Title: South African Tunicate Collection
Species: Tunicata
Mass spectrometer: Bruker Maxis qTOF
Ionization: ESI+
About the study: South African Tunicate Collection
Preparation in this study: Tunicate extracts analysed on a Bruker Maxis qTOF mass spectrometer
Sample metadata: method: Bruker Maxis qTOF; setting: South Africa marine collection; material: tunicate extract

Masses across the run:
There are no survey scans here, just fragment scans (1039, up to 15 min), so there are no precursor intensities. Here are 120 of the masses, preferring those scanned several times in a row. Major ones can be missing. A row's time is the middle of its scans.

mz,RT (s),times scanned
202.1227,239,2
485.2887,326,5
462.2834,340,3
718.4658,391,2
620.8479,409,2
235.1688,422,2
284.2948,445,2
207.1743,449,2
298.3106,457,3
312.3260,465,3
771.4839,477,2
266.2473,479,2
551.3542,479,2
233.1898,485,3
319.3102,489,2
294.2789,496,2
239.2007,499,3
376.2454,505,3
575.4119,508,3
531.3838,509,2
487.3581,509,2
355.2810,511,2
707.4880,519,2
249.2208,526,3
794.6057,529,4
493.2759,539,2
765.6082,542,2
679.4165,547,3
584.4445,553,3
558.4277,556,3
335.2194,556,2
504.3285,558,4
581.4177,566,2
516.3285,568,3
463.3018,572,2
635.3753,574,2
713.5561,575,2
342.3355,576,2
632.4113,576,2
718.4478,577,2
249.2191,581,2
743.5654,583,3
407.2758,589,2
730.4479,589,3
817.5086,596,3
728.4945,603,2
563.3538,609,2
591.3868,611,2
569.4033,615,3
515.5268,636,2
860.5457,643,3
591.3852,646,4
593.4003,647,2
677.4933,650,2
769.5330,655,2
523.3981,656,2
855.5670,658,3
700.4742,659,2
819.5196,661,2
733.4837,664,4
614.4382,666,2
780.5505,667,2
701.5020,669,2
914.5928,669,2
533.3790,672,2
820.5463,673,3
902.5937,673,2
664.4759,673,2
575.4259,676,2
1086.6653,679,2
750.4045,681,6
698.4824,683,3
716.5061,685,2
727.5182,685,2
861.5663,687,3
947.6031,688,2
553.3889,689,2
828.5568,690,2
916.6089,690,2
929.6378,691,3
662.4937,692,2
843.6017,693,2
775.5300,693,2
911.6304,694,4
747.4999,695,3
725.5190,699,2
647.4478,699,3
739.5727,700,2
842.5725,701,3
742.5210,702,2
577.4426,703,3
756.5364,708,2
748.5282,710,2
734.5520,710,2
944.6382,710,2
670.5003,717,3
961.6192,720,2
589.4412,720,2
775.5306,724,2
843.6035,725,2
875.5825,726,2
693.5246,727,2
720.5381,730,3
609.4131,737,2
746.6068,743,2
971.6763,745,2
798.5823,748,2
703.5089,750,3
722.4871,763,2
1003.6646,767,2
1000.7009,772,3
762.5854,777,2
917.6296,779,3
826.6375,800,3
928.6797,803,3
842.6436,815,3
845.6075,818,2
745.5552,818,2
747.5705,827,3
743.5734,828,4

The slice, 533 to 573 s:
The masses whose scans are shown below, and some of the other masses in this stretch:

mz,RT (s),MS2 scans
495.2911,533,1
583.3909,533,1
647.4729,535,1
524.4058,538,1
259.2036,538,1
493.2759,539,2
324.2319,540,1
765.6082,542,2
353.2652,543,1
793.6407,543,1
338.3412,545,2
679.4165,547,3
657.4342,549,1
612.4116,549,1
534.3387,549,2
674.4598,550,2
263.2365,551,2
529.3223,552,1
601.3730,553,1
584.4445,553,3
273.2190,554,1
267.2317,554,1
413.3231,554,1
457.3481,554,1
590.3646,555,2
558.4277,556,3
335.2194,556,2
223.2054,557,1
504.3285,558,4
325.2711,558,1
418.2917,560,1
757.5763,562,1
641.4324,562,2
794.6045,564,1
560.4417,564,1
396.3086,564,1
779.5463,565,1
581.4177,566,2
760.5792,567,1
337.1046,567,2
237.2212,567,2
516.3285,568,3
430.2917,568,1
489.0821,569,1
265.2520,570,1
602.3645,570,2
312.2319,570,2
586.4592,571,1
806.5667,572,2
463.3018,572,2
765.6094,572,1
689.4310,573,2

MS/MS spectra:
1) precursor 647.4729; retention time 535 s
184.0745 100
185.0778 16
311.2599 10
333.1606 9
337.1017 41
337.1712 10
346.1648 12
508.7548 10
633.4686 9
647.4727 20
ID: No formula scored well. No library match.

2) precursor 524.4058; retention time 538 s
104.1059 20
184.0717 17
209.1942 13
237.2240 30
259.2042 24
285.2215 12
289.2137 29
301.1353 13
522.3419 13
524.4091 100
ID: Ion C27H59NO6P+, likely [M+H]+ of C27H58NO6P; structure open.

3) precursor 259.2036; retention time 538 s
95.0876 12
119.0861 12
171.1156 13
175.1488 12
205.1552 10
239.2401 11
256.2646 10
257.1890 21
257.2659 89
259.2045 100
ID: No formula scored well. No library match.

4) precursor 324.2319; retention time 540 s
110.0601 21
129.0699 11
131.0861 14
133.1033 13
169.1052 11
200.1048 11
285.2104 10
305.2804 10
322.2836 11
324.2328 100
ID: Best ion formula, uncertain: C22H30NO+.

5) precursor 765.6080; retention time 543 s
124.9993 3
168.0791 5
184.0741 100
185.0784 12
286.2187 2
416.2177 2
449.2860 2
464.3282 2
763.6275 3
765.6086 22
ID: A weak lead: PC 33:0, C41H82NO8P, [M+NH4]+. Confidence 0.66.
Peak assignments: 765.6086: C41H86N2O8P+ (precursor); 184.0741: C5H15NO4P+; 168.0791: C5H15NO3P+

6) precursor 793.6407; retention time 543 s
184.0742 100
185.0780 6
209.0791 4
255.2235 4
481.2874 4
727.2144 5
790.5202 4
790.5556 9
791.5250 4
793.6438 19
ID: Best ion formula, uncertain: C43H90N2O8P+. Confidence 0.75.
Peak assignments: 793.6438: C43H90N2O8P+ (precursor); 184.0742: C5H15NO4P+

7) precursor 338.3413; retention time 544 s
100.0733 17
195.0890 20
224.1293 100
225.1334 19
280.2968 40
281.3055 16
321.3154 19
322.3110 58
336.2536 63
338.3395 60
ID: Best ion formula, uncertain: C22H44NO+.

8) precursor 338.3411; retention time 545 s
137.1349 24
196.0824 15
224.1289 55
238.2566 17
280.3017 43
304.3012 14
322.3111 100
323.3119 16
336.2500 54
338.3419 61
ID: Best ion formula, uncertain: C22H44NO+.

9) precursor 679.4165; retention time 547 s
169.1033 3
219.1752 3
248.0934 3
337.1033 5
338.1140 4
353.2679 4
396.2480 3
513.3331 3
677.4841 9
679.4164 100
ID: The ion is C39H60NaO8+. Another ion of the same compound would help confirm this.

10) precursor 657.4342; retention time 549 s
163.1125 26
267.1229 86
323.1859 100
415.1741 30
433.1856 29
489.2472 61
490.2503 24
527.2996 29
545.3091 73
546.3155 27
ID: Tentatively CC(C)(C)c1cc(CCC(=O)OCC(CO)(CO)COC(=O)CCc2cc(C(C)(C)C)c(O)c(C(C)(C)C)c2)cc(C(C)(C)C)c1O (C39H60O8, [M+H]+). Confidence 0.58. Likely class: Benzene and substituted derivatives.
Candidates for C39H60O8 [M+H]+, with the chance of each: CC(C)(C)c1cc(CCC(=O)OCC(CO)(CO)COC(=O)CCc2cc(C(C)(C)C)c(O)c(C(C)(C)C)c2)cc(C(C)(C)C)c1O (58%); CC(C)(C)c1cc(CCC(=O)OCC(C)(COC(=O)CCc2cc(C(C)(C)C)c(O)c(C(C)(C)C)c2)C(O)O)cc(C(C)(C)C)c1O (4%); other (38%)
Peak assignments: 545.3091: C31H45O8+ (loss of C8H16); 527.2996: C31H43O7+ (loss of C8H18O); 489.2472: C27H37O8+ (loss of C12H24); 433.1856: C23H29O8+; 415.1741: C23H27O7+; 323.1859: C18H27O5+; 267.1229: C14H19O5+; 163.1125: C11H15O+

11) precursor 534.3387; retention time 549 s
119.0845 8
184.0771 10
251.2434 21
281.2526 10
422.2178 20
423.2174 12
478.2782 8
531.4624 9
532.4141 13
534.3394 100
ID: Neutral losses: C4H8 to 478.2782. No formula scored well. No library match.

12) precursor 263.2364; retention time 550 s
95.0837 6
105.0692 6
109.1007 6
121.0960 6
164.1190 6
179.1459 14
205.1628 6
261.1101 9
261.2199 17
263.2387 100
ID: The ion is C18H31O+.

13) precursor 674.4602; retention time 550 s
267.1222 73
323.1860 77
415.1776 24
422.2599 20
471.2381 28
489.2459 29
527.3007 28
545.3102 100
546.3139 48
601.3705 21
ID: Appears at about the same time as scan 10, and the two masses fit one molecule, C39H60O8, as [M+H]+ there and [M+NH4]+ here. Tentatively CC(C)(C)c1cc(CCC(=O)OCC(CO)(CO)COC(=O)CCc2cc(C(C)(C)C)c(O)c(C(C)(C)C)c2)cc(C(C)(C)C)c1O (C39H60O8, [M+NH4]+). Confidence 0.67.
Candidates for C39H60O8 [M+NH4]+, with the chance of each: CC(C)(C)c1cc(CCC(=O)OCC(CO)(CO)COC(=O)CCc2cc(C(C)(C)C)c(O)c(C(C)(C)C)c2)cc(C(C)(C)C)c1O (67%); other (33%)
Peak assignments: 601.3705: C35H53O8+ (loss of C4H11N); 545.3102: C31H45O8+ (loss of C8H19N); 489.2459: C27H37O8+ (loss of C12H27N); 323.1860: C18H27O5+; 267.1222: C14H19O5+

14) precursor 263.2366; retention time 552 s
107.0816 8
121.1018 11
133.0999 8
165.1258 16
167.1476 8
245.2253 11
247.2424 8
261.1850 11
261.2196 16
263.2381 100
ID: The ion is C18H31O+.

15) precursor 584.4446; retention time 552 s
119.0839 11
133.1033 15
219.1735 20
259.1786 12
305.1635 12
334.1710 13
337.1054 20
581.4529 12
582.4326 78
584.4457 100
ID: No formula scored well. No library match.

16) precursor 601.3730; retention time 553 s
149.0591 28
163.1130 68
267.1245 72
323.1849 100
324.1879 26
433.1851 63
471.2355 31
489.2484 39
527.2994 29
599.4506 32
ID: Best ion formula, uncertain: C35H53O8+. Confidence 0.55.
Candidates for C35H52O8 [M+H]+, with the chance of each: CC(C)(C)c1cc(CCC(=O)OCC(CO)(CO)COC(=O)CCc2cc(C(C)(C)C)c(O)c(C(C)(C)C)c2)ccc1O (in silico) (13%); other (87%)
Peak assignments: 527.2994: C31H43O7+ (loss of C4H10O); 489.2484: C27H37O8+ (loss of C8H16); 471.2355: C27H35O7+ (loss of C8H18O); 433.1851: C23H29O8+ (loss of C12H24); 323.1849: C18H27O5+; 267.1245: C14H19O5+; 163.1130: C11H15O+; 149.0591: C9H9O2+

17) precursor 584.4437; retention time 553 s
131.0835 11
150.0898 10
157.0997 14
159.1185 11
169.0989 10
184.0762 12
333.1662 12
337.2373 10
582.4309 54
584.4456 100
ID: No formula scored well. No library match.

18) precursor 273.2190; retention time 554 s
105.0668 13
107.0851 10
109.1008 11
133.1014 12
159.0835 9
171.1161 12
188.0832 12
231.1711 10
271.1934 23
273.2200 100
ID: Best ion formula, uncertain: C17H30NaO+. Another ion of the same compound would help confirm this.

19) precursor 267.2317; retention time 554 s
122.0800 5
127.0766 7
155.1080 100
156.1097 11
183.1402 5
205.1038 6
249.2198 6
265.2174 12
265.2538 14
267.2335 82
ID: Ion C17H31O2+, likely [M+H]+ of C17H30O2; structure open. Confidence 0.79.
Candidates for C17H30O2 [M+H]+, with the chance of each: Hydroprene, CCOC(=O)C=C(C)C=CCC(C)CCCC(C)C (24%); Capensifuranone, CCCC(C)CC(C)CC(C)C1OC(=O)C(C)=C1C (10%); 2-ethylhexyl 6-methylbicyclo[4.1.0]heptane-3-carboxylate, CCCCC(CC)COC(=O)C1CCC2(C)CC2C1 (8%); other (58%)
Peak assignments: 267.2335: C17H31O2+ (precursor); 249.2198: C17H29O+ (loss of H2O); 155.1080: C9H15O2+ (loss of C8H16); 127.0766: C7H11O2+ (loss of C10H20)

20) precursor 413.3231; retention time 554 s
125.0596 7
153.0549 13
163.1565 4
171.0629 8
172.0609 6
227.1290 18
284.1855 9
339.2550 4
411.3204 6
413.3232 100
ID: Fragments with one fitting formula: 163.1565 C6H19N4O+. No formula scored well. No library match.

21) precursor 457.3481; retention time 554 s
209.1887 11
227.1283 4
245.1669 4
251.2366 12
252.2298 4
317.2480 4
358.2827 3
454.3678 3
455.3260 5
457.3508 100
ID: No formula scored well. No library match.

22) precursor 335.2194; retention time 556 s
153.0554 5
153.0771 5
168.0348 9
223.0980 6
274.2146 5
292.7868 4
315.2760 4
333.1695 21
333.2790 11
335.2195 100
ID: Best ion formula, uncertain: C18H32NaO4+. Another ion of the same compound would help confirm this.

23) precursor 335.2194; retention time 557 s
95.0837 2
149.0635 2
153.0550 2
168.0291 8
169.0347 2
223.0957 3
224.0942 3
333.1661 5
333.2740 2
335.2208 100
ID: Best ion formula, uncertain: C18H32NaO4+. Another ion of the same compound would help confirm this.

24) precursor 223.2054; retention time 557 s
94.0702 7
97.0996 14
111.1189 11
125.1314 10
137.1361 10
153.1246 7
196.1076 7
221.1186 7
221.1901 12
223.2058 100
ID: Best ion formula, uncertain: C15H27O+.

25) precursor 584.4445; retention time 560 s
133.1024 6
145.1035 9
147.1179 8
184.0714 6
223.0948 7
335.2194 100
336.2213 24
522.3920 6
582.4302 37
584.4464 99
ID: Fragments with one fitting formula: 147.1179 C11H15+, 133.1024 C10H13+. No formula scored well. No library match.

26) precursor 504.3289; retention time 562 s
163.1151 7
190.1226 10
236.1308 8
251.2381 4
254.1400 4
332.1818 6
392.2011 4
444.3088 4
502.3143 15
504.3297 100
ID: Neutral losses: C2H4O2 to 444.3088. No formula scored well. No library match.

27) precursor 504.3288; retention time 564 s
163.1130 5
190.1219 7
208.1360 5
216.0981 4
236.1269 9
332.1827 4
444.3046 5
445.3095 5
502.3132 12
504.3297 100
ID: Fragments with one fitting formula: 163.1130 C11H15O+. No formula scored well. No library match.

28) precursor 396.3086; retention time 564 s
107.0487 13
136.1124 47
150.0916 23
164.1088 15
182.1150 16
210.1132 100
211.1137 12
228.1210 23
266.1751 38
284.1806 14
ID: Fragments with one fitting formula: 136.1124 C9H14N+. Formula candidates: C23H42NO4+, score 0.24. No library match.

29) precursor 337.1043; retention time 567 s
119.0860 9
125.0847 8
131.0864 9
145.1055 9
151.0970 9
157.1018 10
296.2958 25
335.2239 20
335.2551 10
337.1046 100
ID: Fragments with one fitting formula: 157.1018 C12H13+, 131.0864 C10H11+, 119.0860 C9H11+. No formula scored well. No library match.

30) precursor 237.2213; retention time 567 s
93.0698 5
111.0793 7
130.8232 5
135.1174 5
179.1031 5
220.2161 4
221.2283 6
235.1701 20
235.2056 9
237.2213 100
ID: The ion is C16H29O+. This scan alone may not settle the call.

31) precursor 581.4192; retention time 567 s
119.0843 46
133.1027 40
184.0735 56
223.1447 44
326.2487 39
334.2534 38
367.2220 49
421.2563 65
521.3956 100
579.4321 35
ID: Fragments with one fitting formula: 133.1027 C10H13+. No formula scored well. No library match.

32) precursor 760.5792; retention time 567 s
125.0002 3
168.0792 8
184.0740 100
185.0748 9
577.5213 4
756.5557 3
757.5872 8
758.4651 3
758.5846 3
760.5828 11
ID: Ion C42H83NO8P+, likely [M+H]+ of C42H82NO8P; structure open. Confidence 0.75. Likely class: Glycerophospholipids.
Peak assignments: 760.5828: C42H83NO8P+ (precursor); 577.5213: C37H69O4+ (loss of C5H14NO4P); 184.0740: C5H15NO4P+; 168.0792: C5H15NO3P+

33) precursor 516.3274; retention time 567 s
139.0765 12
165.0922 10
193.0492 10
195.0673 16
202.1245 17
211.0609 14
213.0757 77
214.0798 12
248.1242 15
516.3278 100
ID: Ion C28H47NNaO6+, likely [M+Na]+ of C28H47NO6; structure open. This scan alone may not settle the call. Confidence 0.81.
Peak assignments: 516.3278: C28H47NNaO6+ (precursor); 248.1242: C12H19NNaO3+; 213.0757: C10H13O5+; 211.0609: C10H11O5+; 202.1245: C13H16NO+; 193.0492: C10H9O4+; 165.0922: C10H13O2+; 139.0765: C8H11O2+

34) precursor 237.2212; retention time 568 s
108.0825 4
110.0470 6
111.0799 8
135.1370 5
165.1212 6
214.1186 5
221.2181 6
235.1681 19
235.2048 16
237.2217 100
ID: Best ion formula, uncertain: C16H29O+.

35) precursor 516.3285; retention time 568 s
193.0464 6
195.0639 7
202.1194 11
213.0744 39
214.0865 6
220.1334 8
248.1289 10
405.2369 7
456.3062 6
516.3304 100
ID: Ion C28H47NNaO6+, likely [M+Na]+ of C28H47NO6; structure open. This scan alone may not settle the call. Confidence 0.85.
Peak assignments: 516.3304: C28H47NNaO6+ (precursor); 456.3062: C26H43NNaO4+ (loss of C2H4O2); 248.1289: C14H18NO3+; 220.1334: C13H18NO2+; 214.0865: C13H12NO2+; 213.0744: C8H14NaO5+; 202.1194: C11H17NNaO+; 193.0464: C8H10NaO4+

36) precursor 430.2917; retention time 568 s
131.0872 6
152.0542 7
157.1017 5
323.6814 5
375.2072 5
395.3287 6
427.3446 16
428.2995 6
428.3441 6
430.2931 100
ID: Best ion formula, uncertain: C24H41NNaO4+. Another ion of the same compound would help confirm this.

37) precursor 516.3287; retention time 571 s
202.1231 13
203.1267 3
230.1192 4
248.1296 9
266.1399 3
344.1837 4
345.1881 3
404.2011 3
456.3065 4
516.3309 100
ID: Ion C28H47NNaO6+, likely [M+Na]+ of C28H47NO6; structure open. Confidence 0.86.
Peak assignments: 516.3309: C28H47NNaO6+ (precursor); 456.3065: C26H43NNaO4+ (loss of C2H4O2); 344.1837: C18H27NNaO4+ (loss of C10H20O2); 266.1399: C14H20NO4+; 248.1296: C14H18NO3+; 230.1192: C14H16NO2+; 202.1231: C13H16NO+

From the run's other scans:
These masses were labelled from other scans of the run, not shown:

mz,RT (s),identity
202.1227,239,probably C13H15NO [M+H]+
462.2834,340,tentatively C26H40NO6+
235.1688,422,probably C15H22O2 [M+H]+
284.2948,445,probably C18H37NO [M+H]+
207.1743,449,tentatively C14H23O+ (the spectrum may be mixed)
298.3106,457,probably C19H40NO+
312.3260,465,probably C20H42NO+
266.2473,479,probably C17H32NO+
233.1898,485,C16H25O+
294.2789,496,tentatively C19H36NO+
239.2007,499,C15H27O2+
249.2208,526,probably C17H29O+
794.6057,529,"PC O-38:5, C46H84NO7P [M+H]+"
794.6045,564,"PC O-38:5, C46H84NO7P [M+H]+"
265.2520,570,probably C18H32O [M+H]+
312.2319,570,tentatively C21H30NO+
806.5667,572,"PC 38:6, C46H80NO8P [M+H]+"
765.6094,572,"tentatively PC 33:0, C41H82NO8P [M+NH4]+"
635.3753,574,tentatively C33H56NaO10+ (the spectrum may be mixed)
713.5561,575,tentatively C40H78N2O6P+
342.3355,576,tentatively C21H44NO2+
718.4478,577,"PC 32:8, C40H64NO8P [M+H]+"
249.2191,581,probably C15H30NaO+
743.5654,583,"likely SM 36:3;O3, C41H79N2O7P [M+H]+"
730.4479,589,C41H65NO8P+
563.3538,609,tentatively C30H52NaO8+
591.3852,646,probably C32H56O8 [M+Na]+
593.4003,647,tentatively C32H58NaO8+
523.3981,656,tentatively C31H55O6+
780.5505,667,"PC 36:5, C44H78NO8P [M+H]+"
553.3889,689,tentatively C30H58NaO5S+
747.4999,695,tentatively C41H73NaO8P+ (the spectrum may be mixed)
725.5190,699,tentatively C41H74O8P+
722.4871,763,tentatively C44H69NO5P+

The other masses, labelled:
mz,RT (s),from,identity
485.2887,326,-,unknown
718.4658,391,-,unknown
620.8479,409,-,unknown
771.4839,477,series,"likely an ethoxylated polymer, one of a series 44.026 Da apart in neutral mass"
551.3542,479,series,"likely an ethoxylated polymer, one of a series 44.026 Da apart in neutral mass"
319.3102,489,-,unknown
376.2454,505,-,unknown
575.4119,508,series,"likely an ethoxylated polymer, one of a series 44.026 Da apart in neutral mass"
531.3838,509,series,"likely an ethoxylated polymer, one of a series 44.026 Da apart in neutral mass"
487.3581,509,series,"likely an ethoxylated polymer, one of a series 44.026 Da apart in neutral mass"
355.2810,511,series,"likely an ethoxylated polymer, one of a series 44.026 Da apart in neutral mass"
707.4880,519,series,"likely an ethoxylated polymer, one of a series 44.026 Da apart in neutral mass"
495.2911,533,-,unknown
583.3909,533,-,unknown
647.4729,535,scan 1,unknown
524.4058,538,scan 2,probably C27H58NO6P [M+H]+
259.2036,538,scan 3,unknown
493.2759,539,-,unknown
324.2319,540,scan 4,tentatively C22H30NO+
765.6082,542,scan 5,"tentatively PC 33:0, C41H82NO8P [M+NH4]+"
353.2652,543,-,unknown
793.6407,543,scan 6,tentatively C43H90N2O8P+
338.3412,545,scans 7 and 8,tentatively C22H44NO+
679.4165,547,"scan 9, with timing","probably [M+Na]+ of the molecule that gives 657.4342 (C39H60O8), usually a lab contaminant"
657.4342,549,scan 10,"tentatively CC(C)(C)c1cc(CCC(=O)OCC(CO)(CO)COC(=O)CCc2cc(C(C)(C)C)c(O)c(C(C)(C)C)c2)cc(C(C)(C)C)c1O, C39H60O8 [M+H]+, usually a lab contaminant"
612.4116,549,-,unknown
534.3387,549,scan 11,unknown
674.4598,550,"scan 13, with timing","probably [M+NH4]+ of the molecule that gives 657.4342 (C39H60O8), usually a lab contaminant"
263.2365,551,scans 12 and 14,probably C18H31O+
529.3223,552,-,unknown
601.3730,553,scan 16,tentatively C35H53O8+
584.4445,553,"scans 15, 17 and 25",unknown
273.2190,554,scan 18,tentatively C17H30NaO+
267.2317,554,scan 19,probably C17H30O2 [M+H]+
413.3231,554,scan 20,unknown
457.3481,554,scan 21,unknown
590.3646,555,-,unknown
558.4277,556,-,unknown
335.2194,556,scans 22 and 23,tentatively C18H32NaO4+
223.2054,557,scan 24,tentatively C15H27O+
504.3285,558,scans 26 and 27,unknown
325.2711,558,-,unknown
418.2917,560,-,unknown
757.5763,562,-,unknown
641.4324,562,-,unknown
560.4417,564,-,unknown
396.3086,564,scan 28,unknown
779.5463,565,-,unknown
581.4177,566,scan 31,unknown
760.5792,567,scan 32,probably C42H82NO8P [M+H]+
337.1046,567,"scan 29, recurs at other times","unknown (perhaps background, or a peak's tail)"
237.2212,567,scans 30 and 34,probably C16H29O+
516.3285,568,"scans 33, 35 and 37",probably C28H47NO6 [M+Na]+
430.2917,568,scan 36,tentatively C24H41NNaO4+
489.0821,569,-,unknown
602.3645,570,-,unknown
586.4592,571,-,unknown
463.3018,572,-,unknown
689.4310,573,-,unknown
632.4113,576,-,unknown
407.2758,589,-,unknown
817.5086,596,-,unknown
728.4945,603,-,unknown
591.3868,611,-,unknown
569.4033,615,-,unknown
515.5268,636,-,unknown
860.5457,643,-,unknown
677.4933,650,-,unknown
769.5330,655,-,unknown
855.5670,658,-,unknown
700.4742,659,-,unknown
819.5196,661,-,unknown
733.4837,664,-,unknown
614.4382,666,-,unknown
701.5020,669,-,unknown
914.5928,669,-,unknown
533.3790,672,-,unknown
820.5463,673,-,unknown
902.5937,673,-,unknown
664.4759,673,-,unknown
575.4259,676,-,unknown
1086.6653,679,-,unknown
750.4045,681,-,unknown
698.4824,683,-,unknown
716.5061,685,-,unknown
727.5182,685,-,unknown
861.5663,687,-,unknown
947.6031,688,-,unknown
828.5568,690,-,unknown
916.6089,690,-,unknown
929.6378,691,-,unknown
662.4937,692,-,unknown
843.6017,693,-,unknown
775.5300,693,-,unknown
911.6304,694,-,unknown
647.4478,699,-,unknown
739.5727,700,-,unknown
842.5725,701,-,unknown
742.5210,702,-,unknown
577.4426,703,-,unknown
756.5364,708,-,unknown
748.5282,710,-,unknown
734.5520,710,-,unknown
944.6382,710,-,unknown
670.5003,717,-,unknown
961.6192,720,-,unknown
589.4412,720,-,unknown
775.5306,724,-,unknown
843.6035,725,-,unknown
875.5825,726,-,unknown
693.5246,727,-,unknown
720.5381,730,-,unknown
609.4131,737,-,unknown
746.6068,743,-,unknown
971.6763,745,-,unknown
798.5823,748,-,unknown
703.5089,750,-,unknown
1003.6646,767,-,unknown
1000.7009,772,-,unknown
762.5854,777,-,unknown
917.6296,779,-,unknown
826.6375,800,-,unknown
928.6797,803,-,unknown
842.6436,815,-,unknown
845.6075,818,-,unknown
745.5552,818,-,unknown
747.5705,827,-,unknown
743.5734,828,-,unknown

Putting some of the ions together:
- At 549 s, 3 masses probably come from one molecule, tentatively CC(C)(C)c1cc(CCC(=O)OCC(CO)(CO)COC(=O)CCc2cc(C(C)(C)C)c(O)c(C(C)(C)C)c2)cc(C(C)(C)C)c1O (C39H60O8), usually a lab contaminant: 657.4342 [M+H]+, 679.4165 [M+Na]+ and 674.4598 [M+NH4]+.